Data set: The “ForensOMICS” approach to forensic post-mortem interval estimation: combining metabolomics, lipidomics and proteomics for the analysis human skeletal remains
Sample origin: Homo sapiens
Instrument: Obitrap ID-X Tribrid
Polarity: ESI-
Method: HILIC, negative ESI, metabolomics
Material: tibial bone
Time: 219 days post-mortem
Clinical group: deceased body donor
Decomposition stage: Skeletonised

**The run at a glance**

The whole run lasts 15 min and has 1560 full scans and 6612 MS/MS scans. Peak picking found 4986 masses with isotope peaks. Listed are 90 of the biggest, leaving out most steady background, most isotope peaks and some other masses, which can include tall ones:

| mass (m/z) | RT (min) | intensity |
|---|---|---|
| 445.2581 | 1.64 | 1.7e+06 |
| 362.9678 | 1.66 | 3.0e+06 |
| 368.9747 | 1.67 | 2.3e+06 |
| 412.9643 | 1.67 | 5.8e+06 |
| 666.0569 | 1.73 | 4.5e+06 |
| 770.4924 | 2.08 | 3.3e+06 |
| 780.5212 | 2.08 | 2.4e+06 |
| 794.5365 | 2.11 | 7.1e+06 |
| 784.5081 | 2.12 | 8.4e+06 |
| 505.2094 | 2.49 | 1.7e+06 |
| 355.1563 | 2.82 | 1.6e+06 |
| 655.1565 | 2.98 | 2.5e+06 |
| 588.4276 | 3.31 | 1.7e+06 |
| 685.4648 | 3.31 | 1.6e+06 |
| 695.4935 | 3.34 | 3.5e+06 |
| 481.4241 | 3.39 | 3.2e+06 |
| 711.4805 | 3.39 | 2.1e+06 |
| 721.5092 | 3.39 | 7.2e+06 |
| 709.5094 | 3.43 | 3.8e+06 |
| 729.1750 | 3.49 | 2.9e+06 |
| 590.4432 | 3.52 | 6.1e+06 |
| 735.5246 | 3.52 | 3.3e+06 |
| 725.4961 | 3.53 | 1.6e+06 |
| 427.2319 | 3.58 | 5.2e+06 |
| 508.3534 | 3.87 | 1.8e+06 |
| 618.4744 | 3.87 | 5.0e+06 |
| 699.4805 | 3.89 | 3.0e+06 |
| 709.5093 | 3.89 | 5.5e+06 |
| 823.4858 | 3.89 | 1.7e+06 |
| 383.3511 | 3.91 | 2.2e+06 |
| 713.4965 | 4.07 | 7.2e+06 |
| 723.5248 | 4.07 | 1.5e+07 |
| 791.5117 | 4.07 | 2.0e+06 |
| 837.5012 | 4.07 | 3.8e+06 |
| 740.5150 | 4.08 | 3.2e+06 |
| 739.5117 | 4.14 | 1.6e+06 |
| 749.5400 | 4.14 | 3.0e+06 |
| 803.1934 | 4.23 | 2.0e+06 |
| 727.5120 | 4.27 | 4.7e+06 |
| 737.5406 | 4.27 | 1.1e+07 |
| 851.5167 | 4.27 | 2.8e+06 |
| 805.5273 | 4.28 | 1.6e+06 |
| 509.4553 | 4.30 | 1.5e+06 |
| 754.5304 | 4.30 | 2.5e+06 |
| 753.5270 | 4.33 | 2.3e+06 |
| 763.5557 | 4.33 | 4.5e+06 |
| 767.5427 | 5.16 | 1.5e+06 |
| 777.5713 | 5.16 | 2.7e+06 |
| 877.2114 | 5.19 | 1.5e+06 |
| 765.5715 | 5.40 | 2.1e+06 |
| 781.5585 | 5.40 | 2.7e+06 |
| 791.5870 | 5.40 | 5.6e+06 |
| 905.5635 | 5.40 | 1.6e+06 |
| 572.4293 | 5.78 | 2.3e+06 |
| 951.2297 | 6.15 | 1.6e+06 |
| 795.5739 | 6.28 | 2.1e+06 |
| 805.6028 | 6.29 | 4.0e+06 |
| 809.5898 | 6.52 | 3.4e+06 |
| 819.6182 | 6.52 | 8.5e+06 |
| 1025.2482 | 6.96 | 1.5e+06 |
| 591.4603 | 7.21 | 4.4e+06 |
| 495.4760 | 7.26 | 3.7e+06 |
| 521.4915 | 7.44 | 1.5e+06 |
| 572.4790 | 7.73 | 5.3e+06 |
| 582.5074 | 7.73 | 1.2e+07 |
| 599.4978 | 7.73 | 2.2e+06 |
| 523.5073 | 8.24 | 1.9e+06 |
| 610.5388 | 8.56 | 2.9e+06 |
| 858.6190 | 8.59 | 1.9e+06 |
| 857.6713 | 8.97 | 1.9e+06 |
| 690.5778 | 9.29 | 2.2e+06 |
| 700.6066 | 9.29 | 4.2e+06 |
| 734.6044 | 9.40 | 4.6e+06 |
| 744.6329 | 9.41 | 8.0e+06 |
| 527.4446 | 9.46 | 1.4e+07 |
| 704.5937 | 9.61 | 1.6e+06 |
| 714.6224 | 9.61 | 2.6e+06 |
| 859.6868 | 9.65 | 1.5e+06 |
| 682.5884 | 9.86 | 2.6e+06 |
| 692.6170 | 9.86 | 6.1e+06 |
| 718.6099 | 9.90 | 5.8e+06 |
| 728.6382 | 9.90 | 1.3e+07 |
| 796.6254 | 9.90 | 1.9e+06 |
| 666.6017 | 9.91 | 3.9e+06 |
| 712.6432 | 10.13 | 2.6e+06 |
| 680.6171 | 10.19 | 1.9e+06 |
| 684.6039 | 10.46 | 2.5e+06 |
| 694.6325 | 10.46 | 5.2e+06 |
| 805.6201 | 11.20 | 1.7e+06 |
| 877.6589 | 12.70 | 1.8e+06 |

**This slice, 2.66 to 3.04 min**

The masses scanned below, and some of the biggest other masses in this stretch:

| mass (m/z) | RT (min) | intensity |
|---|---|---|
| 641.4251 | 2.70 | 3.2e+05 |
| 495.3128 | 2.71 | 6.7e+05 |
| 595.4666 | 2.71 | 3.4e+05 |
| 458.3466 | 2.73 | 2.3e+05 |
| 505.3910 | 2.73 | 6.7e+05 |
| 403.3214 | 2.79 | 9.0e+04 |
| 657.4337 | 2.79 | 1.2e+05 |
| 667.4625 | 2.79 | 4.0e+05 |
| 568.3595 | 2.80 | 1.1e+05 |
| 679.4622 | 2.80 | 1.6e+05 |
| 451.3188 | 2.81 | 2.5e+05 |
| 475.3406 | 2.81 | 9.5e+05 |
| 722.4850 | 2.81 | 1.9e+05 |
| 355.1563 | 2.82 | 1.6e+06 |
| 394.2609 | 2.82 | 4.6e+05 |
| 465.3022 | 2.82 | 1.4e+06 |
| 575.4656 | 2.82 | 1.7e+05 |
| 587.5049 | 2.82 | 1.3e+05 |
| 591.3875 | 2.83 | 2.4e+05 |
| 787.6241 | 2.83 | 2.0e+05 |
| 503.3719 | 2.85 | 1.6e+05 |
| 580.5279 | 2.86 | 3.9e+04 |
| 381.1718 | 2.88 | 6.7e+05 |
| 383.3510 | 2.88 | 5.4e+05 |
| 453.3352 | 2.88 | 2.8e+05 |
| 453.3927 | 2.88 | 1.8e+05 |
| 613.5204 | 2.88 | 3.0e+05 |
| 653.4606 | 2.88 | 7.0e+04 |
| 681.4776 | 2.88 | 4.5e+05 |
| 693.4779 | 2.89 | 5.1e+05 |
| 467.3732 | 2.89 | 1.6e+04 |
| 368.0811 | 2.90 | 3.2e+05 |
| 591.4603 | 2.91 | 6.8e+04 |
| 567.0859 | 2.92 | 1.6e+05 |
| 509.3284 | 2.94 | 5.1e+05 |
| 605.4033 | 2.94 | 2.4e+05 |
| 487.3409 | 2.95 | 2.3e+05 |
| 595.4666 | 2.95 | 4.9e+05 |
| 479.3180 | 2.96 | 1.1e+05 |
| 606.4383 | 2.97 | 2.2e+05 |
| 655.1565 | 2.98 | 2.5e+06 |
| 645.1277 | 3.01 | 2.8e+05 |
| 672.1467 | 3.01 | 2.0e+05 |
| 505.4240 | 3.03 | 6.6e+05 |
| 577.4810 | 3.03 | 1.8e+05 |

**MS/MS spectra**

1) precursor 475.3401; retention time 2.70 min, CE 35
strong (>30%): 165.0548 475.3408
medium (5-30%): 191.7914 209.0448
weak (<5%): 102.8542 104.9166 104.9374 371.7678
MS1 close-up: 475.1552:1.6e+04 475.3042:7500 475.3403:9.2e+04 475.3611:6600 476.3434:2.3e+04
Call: Composition C29H47O5-; not identified further. A better scan would help confirm this. Confidence 0.97.
Peak formulas, by exact mass:
- 475.3408 C29H47O5- precursor
- 209.0448 C10H9O5-
- 165.0548 C9H9O3-

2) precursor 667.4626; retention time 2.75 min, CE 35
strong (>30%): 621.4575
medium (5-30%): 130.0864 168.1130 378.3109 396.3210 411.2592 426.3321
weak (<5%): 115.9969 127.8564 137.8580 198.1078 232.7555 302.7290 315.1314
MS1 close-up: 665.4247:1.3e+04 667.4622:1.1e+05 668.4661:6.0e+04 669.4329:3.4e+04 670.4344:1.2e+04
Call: Best ion formula, uncertain: C35H63N4O8-. Confidence 0.81.
Peak formulas, by exact mass:
- 621.4575 C34H61N4O6- loss of CH2O2
- 411.2592 C20H35N4O5-
- 396.3210 C22H42N3O3-
- 378.3109 C22H40N3O2-
- 198.1078 C5H16N3O5-
- 168.1130 C8H14N3O-
- 130.0864 C6H12NO2-

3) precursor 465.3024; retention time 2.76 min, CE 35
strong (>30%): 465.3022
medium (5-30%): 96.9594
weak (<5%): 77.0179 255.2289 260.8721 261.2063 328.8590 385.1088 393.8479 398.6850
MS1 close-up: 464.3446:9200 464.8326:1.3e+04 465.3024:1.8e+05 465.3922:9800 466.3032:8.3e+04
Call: Tentatively cholesterol sulfate, CC(C)CCCC(C)C1CCC2C3CC=C4CC(OS(=O)(=O)O)CCC4(C)C3CCC12C (C27H46O4S, [M-H]-). Confidence 0.56. Class: Steroids and steroid derivatives.
Candidates for C27H46O4S [M-H]-, with the chance of each:
- 0.56 cholesterol sulfate, CC(C)CCCC(C)C1CCC2C3CC=C4CC(OS(=O)(=O)O)CCC4(C)C3CCC12C
- 0.44 not listed
Peak formulas, by exact mass:
- 465.3022 C27H45O4S- precursor
- 261.2063 C14H29O4-
- 96.9594 HO4S-

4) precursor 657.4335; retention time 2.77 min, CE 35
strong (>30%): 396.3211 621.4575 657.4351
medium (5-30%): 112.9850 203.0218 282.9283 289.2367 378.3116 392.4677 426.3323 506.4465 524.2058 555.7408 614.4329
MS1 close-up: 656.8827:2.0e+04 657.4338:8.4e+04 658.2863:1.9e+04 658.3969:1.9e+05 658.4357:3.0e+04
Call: Best ion formula, uncertain: C37H62NaO8-. Another ion of the same compound would help confirm this.

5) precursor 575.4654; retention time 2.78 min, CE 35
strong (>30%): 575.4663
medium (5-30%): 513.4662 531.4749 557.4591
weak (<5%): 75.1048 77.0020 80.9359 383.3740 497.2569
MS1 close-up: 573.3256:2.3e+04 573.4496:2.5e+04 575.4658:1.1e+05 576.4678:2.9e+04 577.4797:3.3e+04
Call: Likely formula C36H64O5 ([M-H]-, ion C36H63O5-). Confidence 0.96.
Peak formulas, by exact mass:
- 575.4663 C36H63O5- precursor
- 557.4591 C36H61O4- loss of H2O
- 531.4749 C35H63O3- loss of CO2
- 513.4662 C35H61O2- loss of CH2O3

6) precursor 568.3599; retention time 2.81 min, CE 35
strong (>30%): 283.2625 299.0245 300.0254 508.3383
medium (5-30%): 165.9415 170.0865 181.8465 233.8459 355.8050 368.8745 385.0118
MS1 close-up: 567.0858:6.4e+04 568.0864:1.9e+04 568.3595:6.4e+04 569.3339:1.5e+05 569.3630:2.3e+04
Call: Lipid: LPC 18:0 (C26H54NO7P, [M+HCOO]-).
Peak formulas, by exact mass:
- 508.3383 C25H51NO7P- loss of C2H4O2
- 283.2625 C18H35O2-

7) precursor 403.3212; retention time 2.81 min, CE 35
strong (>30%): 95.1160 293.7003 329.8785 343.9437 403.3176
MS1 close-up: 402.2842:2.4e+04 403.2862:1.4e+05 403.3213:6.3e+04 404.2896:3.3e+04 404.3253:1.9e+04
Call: Best ion formula, uncertain: C26H43O3-. Another ion of the same compound would help confirm this. Much of the strong signal is not assigned to this ion. The spectrum may be mixed.

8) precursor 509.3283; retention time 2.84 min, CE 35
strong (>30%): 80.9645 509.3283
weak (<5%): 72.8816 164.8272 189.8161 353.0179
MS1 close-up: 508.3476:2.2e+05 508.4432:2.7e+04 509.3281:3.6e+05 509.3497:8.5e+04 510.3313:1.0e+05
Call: Best ion formula, uncertain: C30H46NaO5-. Another ion of the same compound would help confirm this.

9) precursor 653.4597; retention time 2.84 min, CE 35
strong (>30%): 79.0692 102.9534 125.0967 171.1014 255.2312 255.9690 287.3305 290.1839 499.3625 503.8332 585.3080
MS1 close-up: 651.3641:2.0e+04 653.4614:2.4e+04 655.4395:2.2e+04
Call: Composition C37H65O9-; not identified further. A better scan would help confirm this. Much of the strong signal is not assigned to this ion.

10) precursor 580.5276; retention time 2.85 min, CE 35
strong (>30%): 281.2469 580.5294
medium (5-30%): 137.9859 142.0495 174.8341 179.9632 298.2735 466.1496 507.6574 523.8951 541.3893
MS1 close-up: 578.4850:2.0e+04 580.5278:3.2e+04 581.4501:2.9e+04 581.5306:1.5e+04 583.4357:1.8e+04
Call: Best ion formula, uncertain: C36H70NO4-. A better scan would help confirm this.

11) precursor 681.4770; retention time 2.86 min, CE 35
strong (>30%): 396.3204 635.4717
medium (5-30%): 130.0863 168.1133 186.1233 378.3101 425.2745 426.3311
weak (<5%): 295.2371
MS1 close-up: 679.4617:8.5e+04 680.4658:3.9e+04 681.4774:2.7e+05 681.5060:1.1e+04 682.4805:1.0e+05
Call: Composition C36H65N4O8-; not identified further. A better scan would help confirm this. Confidence 0.96.
Peak formulas, by exact mass:
- 635.4717 C35H63N4O6- loss of CH2O2
- 426.3311 C23H44N3O4-
- 425.2745 C21H37N4O5-
- 396.3204 C22H42N3O3-
- 378.3101 C22H40N3O2-
- 295.2371 C17H31N2O2-
- 186.1233 C8H16N3O2-
- 168.1133 C8H14N3O-
- 130.0863 C6H12NO2-

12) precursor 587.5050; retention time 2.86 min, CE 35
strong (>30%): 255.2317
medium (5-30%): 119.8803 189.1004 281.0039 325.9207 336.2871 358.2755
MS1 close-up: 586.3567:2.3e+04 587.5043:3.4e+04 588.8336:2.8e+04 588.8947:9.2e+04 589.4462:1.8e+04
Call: Best ion formula, uncertain: C38H67O4-. A better scan would help confirm this. Confidence 0.73.
Peak formulas, by exact mass:
- 255.2317 C16H31O2-

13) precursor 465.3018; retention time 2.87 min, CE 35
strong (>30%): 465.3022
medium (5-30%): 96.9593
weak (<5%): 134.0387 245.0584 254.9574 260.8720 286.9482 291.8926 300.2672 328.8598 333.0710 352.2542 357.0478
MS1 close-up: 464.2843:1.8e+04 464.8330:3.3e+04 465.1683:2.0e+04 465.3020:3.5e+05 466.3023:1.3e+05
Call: Tentatively cholesterol sulfate, CC(C)CCCC(C)C1CCC2C3CC=C4CC(OS(=O)(=O)O)CCC4(C)C3CCC12C or a related isomer (C27H46O4S, [M-H]-). Confidence 0.61.
Candidates for C27H46O4S [M-H]-, with the chance of each:
- 0.28 cholesterol sulfate, CC(C)CCCC(C)C1CCC2C3CC=C4CC(OS(=O)(=O)O)CCC4(C)C3CCC12C
- 0.03 CC(CCC(C)(C)C)C1CCC2C3CC=C4CC(OS(=O)(=O)O)CCC4(C)C3CCC12C
- 0.69 not listed
Peak formulas, by exact mass:
- 465.3022 C27H45O4S- precursor
- 96.9593 HO4S-

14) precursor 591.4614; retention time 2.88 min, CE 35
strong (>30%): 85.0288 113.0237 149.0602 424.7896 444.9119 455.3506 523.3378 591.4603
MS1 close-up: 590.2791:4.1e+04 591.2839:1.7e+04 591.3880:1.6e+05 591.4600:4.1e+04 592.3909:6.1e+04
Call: Composition C36H63O6-; not identified further. A better scan would help confirm this. The spectrum may be mixed.

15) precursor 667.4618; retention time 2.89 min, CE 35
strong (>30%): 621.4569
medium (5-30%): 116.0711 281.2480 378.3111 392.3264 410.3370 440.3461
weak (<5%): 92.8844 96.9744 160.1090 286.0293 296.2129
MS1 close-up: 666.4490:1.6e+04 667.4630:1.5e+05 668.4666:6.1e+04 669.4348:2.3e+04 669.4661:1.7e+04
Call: Best ion formula, uncertain: C35H63N4O8-. A better scan would help confirm this. Confidence 0.79.
Peak formulas, by exact mass:
- 621.4569 C34H61N4O6- loss of CH2O2
- 440.3461 C24H46N3O4-
- 410.3370 C23H44N3O3-
- 392.3264 C23H42N3O2-
- 378.3111 C22H40N3O2-
- 296.2129 C19H26N3-
- 281.2480 C18H33O2-
- 160.1090 C6H14N3O2-
- 116.0711 C5H10NO2-

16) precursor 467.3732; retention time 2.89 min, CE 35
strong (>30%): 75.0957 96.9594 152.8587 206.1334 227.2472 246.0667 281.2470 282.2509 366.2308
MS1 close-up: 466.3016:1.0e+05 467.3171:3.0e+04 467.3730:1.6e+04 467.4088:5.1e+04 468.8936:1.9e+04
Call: Best ion formula, uncertain: C28H51O5-. A better scan would help confirm this. The spectrum may be mixed.

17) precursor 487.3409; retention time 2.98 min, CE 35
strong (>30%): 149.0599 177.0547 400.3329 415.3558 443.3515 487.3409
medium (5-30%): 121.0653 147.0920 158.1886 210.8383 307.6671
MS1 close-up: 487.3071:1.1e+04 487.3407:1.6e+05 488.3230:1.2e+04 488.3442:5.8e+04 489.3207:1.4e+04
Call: Likely formula C30H48O5 ([M-H]-, ion C30H47O5-). Confidence 0.99.
Peak formulas, by exact mass:
- 487.3409 C30H47O5- precursor
- 443.3515 C29H47O3- loss of CO2
- 415.3558 C28H47O2- loss of C2O3
- 177.0547 C10H9O3-
- 149.0599 C9H9O2-
- 121.0653 C8H9O-

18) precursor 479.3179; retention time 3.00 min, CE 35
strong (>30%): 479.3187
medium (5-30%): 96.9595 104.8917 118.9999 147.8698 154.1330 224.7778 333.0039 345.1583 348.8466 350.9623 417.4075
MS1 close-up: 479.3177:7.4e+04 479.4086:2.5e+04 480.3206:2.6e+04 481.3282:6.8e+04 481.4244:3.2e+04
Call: Best ion formula, uncertain: C28H45O6-. What was isolated is the M+2 isotope of that ion.

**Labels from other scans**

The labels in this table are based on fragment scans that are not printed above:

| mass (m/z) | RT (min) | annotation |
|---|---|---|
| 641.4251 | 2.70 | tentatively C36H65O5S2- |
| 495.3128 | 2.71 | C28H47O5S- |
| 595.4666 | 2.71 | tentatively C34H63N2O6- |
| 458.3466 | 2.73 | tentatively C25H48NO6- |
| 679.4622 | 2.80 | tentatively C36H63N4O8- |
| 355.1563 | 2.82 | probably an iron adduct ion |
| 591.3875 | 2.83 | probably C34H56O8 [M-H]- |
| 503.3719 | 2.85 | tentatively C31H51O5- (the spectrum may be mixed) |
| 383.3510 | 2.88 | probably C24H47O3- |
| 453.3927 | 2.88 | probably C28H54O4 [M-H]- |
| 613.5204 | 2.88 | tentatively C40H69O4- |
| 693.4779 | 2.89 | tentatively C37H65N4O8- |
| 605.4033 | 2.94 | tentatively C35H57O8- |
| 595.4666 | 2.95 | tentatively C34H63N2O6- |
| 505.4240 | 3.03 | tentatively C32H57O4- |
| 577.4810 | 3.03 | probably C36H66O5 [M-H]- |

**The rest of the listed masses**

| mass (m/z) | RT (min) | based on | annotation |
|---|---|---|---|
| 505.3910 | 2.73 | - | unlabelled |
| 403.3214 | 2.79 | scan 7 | tentatively C26H43O3- (the spectrum may be mixed) |
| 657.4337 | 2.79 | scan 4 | tentatively C37H62NaO8- |
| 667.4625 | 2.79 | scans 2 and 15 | tentatively C35H63N4O8- |
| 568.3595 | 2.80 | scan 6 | LPC 18:0, C26H54NO7P [M+HCOO]- |
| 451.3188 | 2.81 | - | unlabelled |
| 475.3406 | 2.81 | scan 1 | probably C29H47O5- |
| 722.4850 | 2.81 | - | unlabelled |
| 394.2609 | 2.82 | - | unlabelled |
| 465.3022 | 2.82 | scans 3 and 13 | tentatively cholesterol sulfate, C27H46O4S [M-H]- |
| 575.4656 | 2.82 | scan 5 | probably C36H64O5 [M-H]- |
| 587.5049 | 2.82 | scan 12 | tentatively C38H67O4- |
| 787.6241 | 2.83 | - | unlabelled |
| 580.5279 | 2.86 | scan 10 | tentatively C36H70NO4- |
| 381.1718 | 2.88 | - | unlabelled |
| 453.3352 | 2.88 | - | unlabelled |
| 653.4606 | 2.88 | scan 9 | probably C37H65O9- (the spectrum may be mixed) |
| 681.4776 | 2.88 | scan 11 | probably C36H65N4O8- |
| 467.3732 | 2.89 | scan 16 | tentatively C28H51O5- (the spectrum may be mixed) |
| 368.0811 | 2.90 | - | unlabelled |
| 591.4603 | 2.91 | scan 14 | probably C36H63O6- (the spectrum may be mixed) |
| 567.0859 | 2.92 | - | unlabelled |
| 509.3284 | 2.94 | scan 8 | tentatively C30H46NaO5- |
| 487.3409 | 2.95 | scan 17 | probably C30H48O5 [M-H]- |
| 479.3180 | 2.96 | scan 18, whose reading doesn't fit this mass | unlabelled |
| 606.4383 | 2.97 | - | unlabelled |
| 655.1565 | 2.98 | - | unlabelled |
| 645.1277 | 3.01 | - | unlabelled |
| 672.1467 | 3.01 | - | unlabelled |